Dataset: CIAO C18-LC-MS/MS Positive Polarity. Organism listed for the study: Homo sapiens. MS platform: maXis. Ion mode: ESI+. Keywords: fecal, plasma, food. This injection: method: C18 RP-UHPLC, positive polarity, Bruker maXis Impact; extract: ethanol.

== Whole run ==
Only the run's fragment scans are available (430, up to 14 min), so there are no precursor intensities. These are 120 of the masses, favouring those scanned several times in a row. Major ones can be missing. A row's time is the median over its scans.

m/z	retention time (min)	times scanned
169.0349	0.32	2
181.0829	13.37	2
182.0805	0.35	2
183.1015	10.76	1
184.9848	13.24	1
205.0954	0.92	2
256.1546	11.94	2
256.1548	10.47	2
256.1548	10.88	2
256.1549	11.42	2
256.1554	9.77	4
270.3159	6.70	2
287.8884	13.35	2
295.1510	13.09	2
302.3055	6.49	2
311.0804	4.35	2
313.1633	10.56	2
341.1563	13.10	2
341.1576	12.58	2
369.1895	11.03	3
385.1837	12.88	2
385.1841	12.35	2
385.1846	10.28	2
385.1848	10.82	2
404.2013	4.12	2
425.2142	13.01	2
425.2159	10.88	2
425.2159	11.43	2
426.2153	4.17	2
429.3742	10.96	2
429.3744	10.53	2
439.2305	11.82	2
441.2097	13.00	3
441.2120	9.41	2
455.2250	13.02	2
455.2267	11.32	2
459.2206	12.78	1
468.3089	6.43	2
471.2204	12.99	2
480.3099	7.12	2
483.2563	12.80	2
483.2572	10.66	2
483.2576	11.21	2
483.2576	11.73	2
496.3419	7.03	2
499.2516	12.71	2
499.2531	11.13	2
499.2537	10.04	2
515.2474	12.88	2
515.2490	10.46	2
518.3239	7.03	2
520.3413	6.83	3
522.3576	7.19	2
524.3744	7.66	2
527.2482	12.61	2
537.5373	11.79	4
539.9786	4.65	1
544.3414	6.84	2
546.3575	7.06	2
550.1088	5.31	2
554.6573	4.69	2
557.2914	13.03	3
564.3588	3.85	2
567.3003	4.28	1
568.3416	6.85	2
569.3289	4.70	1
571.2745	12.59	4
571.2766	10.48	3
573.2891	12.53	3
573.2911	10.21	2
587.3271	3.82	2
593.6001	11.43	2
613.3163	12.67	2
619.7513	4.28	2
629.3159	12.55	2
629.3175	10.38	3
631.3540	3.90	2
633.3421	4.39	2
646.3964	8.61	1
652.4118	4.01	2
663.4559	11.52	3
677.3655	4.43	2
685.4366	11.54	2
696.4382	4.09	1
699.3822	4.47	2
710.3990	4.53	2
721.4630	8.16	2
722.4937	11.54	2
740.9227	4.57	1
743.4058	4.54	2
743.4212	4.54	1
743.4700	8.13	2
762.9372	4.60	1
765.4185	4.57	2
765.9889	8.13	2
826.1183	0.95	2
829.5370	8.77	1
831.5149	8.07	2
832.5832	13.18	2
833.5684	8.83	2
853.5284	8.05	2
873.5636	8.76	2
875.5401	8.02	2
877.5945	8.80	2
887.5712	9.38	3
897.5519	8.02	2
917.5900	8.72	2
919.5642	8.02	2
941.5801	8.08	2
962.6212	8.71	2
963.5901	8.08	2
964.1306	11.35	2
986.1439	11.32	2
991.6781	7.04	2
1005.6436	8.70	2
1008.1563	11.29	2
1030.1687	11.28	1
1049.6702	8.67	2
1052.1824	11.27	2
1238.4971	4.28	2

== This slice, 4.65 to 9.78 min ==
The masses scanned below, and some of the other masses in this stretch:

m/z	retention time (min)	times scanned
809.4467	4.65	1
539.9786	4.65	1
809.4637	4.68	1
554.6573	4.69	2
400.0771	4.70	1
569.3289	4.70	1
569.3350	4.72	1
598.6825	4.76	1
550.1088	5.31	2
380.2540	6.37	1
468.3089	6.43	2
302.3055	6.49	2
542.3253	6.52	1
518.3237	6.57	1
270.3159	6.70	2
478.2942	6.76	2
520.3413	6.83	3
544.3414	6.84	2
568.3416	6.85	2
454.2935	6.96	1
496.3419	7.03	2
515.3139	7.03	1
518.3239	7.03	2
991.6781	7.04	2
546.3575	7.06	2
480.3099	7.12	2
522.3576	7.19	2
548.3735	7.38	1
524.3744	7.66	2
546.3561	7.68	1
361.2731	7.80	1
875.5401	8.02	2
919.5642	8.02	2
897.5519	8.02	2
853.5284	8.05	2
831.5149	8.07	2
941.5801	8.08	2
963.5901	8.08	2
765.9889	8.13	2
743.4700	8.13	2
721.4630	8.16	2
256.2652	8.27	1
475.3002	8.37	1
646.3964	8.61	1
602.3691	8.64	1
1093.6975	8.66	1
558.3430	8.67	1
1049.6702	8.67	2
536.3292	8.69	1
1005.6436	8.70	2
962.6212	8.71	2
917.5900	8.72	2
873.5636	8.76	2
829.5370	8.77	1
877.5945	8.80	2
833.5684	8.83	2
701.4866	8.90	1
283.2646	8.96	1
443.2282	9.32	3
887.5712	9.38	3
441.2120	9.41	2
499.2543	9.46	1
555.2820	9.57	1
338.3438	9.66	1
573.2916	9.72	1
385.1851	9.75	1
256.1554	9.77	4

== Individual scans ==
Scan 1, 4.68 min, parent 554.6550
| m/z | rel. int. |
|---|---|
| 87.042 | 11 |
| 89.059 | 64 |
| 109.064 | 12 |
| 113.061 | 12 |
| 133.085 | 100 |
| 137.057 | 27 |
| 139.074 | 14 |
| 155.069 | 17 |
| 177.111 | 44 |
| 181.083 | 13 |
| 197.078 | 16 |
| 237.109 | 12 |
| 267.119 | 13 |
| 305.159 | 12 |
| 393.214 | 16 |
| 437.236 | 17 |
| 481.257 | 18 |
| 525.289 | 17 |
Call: Small ions: 89.059 C4H9O2+, 87.042 C4H7O2+. Often a marker: 89.059 (polyethylene glycol unit); isomers are possible.

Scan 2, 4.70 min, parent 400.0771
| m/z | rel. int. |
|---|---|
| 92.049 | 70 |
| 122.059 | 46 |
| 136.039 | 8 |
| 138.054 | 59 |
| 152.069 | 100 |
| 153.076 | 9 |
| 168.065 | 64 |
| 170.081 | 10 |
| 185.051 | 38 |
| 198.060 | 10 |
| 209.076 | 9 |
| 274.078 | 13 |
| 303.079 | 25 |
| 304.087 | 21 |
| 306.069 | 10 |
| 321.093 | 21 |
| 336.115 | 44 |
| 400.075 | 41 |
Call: Likely COc1ccnc(CS(=O)(=O)c2nc3ccc(OC(F)F)cc3[nH]2)c1OC (C16H15F2N3O5S, [M+H]+). Class: Benzimidazoles.
Peaks: 336.115: C16H16F2N3O3+; 400.075: C16H16F2N3O5S+ precursor
Structure candidates for C16H15F2N3O5S [M+H]+, most likely first: 80% COc1ccnc(CS(=O)(=O)c2nc3ccc(OC(F)F)cc3[nH]2)c1OC; 20% not listed

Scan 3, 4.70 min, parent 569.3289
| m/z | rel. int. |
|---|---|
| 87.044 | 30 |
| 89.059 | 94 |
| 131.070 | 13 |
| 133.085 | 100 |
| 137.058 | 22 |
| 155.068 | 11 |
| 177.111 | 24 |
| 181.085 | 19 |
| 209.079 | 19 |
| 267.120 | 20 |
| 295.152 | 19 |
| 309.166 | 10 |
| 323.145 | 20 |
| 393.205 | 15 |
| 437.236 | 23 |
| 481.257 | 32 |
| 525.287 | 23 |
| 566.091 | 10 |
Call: Ion formula probably C30H49O10+. A better scan would help confirm this.
Peaks: 87.044: C4H7O2+; 89.059: C4H9O2+; 131.070: C6H11O3+; 133.085: C6H13O3+; 177.111: C8H17O4+; 267.120: C14H19O5+; 295.152: C16H23O5+; 309.166: C17H25O5+; 323.145: C17H23O6+; 437.236: C20H37O10+; 481.257: C29H37O6+

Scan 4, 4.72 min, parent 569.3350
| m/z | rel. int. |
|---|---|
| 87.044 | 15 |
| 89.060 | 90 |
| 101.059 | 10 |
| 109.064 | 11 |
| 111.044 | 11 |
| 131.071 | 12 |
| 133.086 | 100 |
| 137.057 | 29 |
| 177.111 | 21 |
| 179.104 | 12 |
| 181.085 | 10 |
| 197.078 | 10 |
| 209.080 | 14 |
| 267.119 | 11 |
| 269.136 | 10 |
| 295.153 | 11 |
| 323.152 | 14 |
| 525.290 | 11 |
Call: Ion formula probably C30H49O10+. A better scan would help confirm this.
Peaks: 87.044: C4H7O2+; 89.060: C4H9O2+; 101.059: C5H9O2+; 109.064: C7H9O+; 111.044: C6H7O2+; 131.071: C6H11O3+; 133.086: C6H13O3+; 177.111: C8H17O4+; 267.119: C14H19O5+; 269.136: C14H21O5+; 295.153: C16H23O5+; 323.152: C17H23O6+

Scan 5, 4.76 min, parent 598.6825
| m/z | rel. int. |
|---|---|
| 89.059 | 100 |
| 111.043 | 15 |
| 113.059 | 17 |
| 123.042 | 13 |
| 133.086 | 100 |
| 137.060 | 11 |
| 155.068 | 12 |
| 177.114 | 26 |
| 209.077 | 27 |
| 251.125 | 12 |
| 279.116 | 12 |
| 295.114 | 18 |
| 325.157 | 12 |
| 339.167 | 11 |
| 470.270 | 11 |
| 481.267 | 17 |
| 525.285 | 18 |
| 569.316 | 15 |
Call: Small ions: 89.059 C4H9O2+. Often a marker: 89.059 (polyethylene glycol unit); isomers are possible.

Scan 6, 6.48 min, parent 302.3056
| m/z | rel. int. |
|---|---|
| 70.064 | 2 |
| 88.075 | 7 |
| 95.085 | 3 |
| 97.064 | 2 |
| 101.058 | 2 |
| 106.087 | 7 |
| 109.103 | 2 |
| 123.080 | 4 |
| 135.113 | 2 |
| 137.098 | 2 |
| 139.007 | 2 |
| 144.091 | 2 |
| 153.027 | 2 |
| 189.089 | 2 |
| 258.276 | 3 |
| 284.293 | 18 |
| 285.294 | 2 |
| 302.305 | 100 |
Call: Ion C18H40NO2+, likely [M+H]+ of C18H39NO2; structure open.
Peaks: 70.064: C4H8N+; 88.075: C4H10NO+; 95.085: C7H11+; 97.064: C6H9O+; 101.058: C5H9O2+; 106.087: C4H12NO2+; 258.276: C16H36NO+; 284.293: C18H38NO+; 302.305: C18H40NO2+ precursor
Structure candidates, most likely first: 8% 2,2'-(Tetradecylimino)diethanol, CCCCCCCCCCCCCCN(CCO)CCO as [M+H]+; 5% stearic acid, CCCCCCCCCCCCCCCCCC(=O)O as [M+NH4]+; 87% not listed

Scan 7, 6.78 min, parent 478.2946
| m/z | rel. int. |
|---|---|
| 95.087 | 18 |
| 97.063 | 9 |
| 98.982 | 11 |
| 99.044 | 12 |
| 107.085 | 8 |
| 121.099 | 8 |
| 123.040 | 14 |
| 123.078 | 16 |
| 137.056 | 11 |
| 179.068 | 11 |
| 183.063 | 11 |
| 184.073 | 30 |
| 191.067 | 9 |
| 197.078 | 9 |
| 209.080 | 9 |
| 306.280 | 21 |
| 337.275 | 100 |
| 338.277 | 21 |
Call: Ion formula probably C23H45NO7P+. Class: Glycerophospholipids.
Peaks: 95.087: C7H11+; 97.063: C6H9O+; 99.044: C5H7O2+; 107.085: C8H11+; 121.099: C9H13+; 179.068: C10H11O3+; 183.063: C9H11O4+; 306.280: C20H36NO+; 337.275: C21H37O3+

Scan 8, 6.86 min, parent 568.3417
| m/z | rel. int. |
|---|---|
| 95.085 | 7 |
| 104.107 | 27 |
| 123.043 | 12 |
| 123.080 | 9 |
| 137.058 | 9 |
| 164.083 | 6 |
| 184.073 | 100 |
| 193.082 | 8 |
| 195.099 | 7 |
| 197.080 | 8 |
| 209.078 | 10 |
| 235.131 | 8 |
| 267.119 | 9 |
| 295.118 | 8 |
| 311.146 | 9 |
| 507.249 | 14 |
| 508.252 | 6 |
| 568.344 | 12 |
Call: Likely the lipid LPC 22:6 (C30H50NO7P, [M+H]+).
Peaks: 95.085: C7H11+; 104.107: C5H14NO+; 235.131: C14H19O3+; 568.344: C30H51NO7P+ precursor

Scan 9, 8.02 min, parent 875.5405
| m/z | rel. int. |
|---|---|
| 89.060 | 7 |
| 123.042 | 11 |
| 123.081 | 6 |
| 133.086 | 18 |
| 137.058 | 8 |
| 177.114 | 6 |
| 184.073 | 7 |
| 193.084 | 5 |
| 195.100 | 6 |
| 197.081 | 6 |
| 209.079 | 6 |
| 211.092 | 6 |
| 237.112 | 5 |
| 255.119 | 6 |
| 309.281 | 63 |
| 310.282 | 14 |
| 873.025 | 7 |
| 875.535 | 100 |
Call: Small ions: 89.060 C4H9O2+.

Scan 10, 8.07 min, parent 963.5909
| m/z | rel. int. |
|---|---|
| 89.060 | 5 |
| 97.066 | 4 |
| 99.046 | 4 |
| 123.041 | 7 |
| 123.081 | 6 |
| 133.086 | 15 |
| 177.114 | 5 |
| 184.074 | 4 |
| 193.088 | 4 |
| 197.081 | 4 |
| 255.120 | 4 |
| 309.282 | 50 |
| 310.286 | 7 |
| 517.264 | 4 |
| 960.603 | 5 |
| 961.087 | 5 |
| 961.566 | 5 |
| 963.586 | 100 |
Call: Small ions: 97.066 C6H9O+, 89.060 C4H9O2+.

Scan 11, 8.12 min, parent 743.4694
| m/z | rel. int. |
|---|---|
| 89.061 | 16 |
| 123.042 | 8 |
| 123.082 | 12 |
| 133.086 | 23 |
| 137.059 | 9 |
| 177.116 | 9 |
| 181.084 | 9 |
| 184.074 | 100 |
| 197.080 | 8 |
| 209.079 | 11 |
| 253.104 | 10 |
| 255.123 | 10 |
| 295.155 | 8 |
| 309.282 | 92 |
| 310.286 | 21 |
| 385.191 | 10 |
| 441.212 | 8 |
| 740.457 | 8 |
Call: Small ions: 89.061 C4H9O2+. Often a marker: 89.061 (polyethylene glycol unit); isomers are possible.

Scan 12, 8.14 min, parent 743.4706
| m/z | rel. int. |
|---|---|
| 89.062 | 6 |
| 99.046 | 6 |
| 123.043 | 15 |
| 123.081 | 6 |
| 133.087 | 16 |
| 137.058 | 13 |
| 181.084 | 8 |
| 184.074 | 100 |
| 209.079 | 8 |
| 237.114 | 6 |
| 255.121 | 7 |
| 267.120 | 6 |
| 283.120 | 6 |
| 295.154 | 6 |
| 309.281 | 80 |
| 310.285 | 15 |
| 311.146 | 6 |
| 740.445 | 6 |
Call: Small ions: 99.046 C5H7O2+. Candidate ion formulas, none certain: C43H67O10+, score 0.12.

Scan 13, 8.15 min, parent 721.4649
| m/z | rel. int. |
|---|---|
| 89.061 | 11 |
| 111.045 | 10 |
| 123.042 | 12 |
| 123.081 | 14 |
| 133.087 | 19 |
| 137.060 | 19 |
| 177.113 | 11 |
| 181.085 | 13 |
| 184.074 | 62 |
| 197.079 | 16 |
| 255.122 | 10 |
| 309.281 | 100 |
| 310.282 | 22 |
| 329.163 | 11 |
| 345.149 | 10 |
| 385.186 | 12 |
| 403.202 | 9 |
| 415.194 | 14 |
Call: Small ions: 89.061 C4H9O2+.

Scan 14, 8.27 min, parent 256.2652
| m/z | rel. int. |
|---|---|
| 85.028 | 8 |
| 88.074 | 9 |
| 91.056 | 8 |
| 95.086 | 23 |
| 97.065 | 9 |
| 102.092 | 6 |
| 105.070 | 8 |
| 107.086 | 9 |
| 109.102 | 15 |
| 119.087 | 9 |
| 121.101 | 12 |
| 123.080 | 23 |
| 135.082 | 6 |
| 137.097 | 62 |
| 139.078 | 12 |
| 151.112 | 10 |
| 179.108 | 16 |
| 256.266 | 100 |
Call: Candidate ion formulas, none certain: C16H34NO+, score 0.37.

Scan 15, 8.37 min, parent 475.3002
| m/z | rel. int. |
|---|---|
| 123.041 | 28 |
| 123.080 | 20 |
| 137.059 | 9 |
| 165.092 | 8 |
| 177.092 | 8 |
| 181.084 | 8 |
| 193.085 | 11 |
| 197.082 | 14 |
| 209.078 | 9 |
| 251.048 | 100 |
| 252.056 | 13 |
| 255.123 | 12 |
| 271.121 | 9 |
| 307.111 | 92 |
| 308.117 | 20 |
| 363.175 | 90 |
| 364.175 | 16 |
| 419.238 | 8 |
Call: Ion C28H44O4P+, likely [M+H]+ of C28H43O4P; structure open.

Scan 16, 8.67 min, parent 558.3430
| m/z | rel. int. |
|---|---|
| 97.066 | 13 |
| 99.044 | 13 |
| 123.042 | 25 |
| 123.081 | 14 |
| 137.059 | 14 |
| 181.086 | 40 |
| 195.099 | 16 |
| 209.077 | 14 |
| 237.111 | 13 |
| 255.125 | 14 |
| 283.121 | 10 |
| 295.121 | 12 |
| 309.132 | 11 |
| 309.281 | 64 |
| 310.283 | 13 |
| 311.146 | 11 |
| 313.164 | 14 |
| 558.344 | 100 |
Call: Small ions: 97.066 C6H9O+. Candidate ion formulas, none certain: C32H48NO7+, score 0.27.

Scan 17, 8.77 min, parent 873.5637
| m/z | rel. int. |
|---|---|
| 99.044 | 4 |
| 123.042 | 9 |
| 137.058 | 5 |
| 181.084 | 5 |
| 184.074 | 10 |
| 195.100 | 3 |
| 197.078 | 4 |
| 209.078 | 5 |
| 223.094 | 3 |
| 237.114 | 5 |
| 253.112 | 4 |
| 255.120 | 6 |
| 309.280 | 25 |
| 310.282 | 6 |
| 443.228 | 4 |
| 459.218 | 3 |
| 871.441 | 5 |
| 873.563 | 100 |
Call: No confident match or formula.

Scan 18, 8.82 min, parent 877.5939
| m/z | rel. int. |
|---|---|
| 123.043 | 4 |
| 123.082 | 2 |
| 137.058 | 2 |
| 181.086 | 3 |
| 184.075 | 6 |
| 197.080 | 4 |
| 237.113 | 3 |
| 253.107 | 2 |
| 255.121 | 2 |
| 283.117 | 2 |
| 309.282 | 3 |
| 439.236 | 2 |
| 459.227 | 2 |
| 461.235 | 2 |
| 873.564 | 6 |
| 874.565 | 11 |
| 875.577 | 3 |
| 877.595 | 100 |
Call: No annotation.

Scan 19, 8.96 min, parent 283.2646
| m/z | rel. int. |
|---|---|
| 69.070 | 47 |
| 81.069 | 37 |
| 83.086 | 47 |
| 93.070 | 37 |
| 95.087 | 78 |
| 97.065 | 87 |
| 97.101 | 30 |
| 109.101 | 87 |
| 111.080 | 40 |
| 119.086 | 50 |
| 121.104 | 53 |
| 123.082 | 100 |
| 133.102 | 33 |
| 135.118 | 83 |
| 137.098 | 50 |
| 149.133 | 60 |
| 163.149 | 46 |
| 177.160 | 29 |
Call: Ion C18H35O2+, likely [M+H]+ of C18H34O2; structure open.
Peaks: 69.070: C5H9+; 81.069: C6H9+; 83.086: C6H11+; 93.070: C7H9+; 97.065: C6H9O+; 97.101: C7H13+; 109.101: C8H13+; 111.080: C7H11O+; 119.086: C9H11+; 133.102: C10H13+; 149.133: C11H17+

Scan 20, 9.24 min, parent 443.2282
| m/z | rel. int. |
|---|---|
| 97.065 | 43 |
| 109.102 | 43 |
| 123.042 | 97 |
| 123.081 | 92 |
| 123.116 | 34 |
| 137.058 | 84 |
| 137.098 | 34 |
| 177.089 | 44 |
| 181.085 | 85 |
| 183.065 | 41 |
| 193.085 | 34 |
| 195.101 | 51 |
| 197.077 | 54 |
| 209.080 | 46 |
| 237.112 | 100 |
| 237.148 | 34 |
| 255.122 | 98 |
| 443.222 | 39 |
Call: Ion formula probably C20H36NaO9+. A better scan would help confirm this.
Peaks: 97.065: C6H9O+; 109.102: C8H13+; 123.116: C9H15+; 183.065: C9H11O4+; 443.222: C20H36NaO9+ precursor

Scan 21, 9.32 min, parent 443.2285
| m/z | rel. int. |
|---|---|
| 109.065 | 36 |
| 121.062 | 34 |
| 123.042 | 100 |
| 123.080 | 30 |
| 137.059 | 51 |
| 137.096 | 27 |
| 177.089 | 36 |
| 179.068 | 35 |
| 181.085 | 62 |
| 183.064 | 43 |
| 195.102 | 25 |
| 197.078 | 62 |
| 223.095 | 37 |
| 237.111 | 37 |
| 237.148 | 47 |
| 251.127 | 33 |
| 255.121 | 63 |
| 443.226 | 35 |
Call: Ion formula probably C20H36NaO9+. A better scan would help confirm this.
Peaks: 109.065: C7H9O+; 121.062: C6H10NaO+; 137.096: C9H13O+; 251.127: C12H20NaO4+; 443.226: C20H36NaO9+ precursor

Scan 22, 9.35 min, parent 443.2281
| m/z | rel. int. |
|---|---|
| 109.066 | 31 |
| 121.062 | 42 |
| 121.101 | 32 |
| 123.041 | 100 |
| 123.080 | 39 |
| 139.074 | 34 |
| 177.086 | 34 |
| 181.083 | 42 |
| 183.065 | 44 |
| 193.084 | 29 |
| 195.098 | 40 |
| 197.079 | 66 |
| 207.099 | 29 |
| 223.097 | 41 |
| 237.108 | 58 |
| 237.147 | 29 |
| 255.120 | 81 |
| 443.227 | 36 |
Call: Ion formula probably C20H36NaO9+. A better scan would help confirm this.
Peaks: 109.066: C7H9O+; 121.062: C6H10NaO+; 121.101: C9H13+; 177.086: C9H14NaO2+; 183.065: C9H11O4+; 223.097: C12H15O4+; 443.227: C20H36NaO9+ precursor

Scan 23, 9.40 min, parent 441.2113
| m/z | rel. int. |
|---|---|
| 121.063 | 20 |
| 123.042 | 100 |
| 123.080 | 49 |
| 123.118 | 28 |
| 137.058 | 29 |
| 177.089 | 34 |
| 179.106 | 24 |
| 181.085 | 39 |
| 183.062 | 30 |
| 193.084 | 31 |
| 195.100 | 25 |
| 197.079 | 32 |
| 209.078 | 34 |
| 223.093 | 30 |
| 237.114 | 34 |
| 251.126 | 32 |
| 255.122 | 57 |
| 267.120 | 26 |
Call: Small ions: 123.118 C9H15+. Candidate ion formulas, none certain: C20H34NaO9+, score 0.13.

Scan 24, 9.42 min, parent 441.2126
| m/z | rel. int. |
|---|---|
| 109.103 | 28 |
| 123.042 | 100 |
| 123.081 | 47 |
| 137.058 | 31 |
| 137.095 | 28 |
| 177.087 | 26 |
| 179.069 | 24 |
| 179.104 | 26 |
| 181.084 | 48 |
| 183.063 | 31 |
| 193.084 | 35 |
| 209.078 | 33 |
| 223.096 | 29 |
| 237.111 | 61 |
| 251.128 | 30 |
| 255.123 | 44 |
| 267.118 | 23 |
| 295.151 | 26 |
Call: Losses from the precursor: C6H10O4 to 295.151. Small ions: 109.103 C8H13+. Candidate ion formulas, none certain: C22H33O9+, score 0.47. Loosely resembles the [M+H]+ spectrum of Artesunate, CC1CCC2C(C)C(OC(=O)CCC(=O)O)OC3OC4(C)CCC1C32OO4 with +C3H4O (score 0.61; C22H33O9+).

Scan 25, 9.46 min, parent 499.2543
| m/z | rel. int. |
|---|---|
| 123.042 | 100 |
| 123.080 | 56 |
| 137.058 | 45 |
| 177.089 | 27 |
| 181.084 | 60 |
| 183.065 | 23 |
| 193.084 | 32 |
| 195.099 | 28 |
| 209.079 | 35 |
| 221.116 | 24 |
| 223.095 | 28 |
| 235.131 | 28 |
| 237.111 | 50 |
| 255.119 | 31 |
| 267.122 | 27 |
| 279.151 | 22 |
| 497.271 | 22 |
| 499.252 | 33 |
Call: Ion C23H40NaO10+, likely [M+Na]+ of C23H40O10; structure open. A better scan would help confirm this.
Peaks: 183.065: C9H11O4+; 499.252: C23H40NaO10+ precursor

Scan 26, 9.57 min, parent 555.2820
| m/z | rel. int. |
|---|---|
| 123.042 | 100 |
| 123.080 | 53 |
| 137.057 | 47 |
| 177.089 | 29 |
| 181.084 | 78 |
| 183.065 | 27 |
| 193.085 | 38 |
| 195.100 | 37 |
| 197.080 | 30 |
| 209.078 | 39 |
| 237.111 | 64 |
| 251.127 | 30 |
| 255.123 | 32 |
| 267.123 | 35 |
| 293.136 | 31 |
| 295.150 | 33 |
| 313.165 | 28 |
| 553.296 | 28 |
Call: Candidate ion formulas, none certain: C28H43O11+, score 0.18.

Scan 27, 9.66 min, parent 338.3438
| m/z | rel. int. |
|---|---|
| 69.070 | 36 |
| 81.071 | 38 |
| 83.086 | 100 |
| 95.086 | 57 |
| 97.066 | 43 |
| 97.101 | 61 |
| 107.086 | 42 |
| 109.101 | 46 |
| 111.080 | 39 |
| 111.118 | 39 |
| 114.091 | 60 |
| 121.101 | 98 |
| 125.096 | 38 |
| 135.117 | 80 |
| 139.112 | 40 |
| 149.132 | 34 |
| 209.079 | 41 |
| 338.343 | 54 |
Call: Ion C22H44NO+, likely [M+H]+ of C22H43NO; structure open.
Peaks: 69.070: C5H9+; 81.071: C6H9+; 83.086: C6H11+; 95.086: C7H11+; 97.066: C6H9O+; 97.101: C7H13+; 107.086: C8H11+; 109.101: C8H13+; 111.080: C7H11O+; 111.118: C8H15+; 114.091: C6H12NO+; 121.101: C9H13+; 125.096: C8H13O+; 135.117: C10H15+; 139.112: C9H15O+; 149.132: C11H17+; 338.343: C22H44NO+ precursor

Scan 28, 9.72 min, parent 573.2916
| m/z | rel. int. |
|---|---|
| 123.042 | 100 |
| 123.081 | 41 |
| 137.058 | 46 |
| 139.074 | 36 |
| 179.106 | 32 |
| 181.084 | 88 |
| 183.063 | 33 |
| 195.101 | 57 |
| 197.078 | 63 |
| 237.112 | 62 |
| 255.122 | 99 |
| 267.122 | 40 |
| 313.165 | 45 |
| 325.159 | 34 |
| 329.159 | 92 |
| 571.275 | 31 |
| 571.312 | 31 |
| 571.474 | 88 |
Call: Candidate ion formulas, none certain: C28H45O12+, score 0.23.

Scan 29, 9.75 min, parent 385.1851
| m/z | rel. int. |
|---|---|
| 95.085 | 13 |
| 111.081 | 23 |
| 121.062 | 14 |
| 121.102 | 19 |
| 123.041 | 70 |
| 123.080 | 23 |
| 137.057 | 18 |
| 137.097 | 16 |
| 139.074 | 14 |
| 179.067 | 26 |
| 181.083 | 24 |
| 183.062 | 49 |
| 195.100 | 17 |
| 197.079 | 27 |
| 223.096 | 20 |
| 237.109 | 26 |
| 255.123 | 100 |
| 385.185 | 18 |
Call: Small ions: 121.102 C9H13+. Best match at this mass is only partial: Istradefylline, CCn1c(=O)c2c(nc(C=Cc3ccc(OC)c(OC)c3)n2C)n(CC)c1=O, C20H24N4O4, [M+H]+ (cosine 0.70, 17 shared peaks).

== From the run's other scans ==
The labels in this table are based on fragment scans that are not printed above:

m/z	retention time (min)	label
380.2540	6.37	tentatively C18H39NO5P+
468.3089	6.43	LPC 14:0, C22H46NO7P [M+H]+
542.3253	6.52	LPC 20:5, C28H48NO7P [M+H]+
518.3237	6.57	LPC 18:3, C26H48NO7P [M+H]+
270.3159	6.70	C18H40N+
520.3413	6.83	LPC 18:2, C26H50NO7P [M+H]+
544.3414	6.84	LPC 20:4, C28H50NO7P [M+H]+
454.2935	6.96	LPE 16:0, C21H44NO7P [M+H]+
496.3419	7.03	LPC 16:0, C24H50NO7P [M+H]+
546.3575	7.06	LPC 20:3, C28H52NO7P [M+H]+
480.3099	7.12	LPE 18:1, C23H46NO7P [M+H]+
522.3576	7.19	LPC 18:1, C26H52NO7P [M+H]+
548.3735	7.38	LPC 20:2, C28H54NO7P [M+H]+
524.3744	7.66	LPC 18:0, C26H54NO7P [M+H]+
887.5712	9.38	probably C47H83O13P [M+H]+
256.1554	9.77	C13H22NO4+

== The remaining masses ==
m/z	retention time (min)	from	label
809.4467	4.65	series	probably an ethoxylated polymer, one of a series 44.026 Da apart in neutral mass
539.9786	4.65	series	probably an ethoxylated polymer, one of a series 44.026 Da apart in neutral mass
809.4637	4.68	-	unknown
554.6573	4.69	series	probably an ethoxylated polymer, one of a series 44.026 Da apart in neutral mass
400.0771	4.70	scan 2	likely COc1ccnc(CS(=O)(=O)c2nc3ccc(OC(F)F)cc3[nH]2)c1OC, C16H15F2N3O5S [M+H]+
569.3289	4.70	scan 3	tentatively C30H49O10+, in a PEG-type series, so probably a contaminant
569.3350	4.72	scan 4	tentatively C30H49O10+, in a PEG-type series, so probably a contaminant
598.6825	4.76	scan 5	unknown
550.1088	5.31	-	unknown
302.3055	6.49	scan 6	probably C18H39NO2 [M+H]+
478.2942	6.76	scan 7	tentatively C23H45NO7P+
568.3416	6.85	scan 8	likely LPC 22:6, C30H50NO7P [M+H]+
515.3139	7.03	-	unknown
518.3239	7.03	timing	probably [M+Na]+ of the molecule that gives 496.3419 (LPC 16:0)
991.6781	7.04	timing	probably [2M+H]+ of the molecule that gives 496.3419 (LPC 16:0)
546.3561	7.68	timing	probably [M+Na]+ of the molecule that gives 524.3744 (LPC 18:0)
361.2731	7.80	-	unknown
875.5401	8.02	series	probably an ethoxylated polymer, one of a series 44.026 Da apart in neutral mass
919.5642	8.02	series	probably an ethoxylated polymer, one of a series 44.026 Da apart in neutral mass
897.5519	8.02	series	probably an ethoxylated polymer, one of a series 44.026 Da apart in neutral mass
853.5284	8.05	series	probably an ethoxylated polymer, one of a series 44.026 Da apart in neutral mass
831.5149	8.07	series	probably an ethoxylated polymer, one of a series 44.026 Da apart in neutral mass
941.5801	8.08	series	probably an ethoxylated polymer, one of a series 44.026 Da apart in neutral mass
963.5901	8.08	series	probably an ethoxylated polymer, one of a series 44.026 Da apart in neutral mass
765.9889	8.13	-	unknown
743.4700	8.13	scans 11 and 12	unknown
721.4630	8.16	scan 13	unknown
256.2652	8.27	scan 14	unknown
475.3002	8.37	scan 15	probably C28H43O4P [M+H]+
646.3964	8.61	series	probably an ethoxylated polymer, one of a series 44.026 Da apart in neutral mass
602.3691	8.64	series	probably an ethoxylated polymer, one of a series 44.026 Da apart in neutral mass
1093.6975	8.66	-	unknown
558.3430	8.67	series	probably an ethoxylated polymer, one of a series 44.026 Da apart in neutral mass
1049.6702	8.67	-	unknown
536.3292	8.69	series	probably an ethoxylated polymer, one of a series 44.026 Da apart in neutral mass
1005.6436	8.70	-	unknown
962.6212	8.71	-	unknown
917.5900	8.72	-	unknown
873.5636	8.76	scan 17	unknown
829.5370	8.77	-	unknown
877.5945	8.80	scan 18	unknown
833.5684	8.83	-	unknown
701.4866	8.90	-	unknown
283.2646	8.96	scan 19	probably C18H34O2 [M+H]+
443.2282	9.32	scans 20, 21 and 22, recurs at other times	tentatively C20H36NaO9+ (perhaps background, or a peak's tail)
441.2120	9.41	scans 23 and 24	unknown
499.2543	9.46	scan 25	probably C23H40O10 [M+Na]+
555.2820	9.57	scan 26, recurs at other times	unknown (perhaps background, or a peak's tail)
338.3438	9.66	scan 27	probably C22H43NO [M+H]+
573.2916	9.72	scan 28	unknown
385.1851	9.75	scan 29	unknown

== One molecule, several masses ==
- At 7.03 min, 3 masses probably come from one molecule, LPC 16:0 (C24H50NO7P): 496.3419 [M+H]+, 518.3239 [M+Na]+ and 991.6781 [2M+H]+.
- At 7.66 min, 2 masses probably come from one molecule, LPC 18:0 (C26H54NO7P): 524.3744 [M+H]+ and 546.3561 [M+Na]+.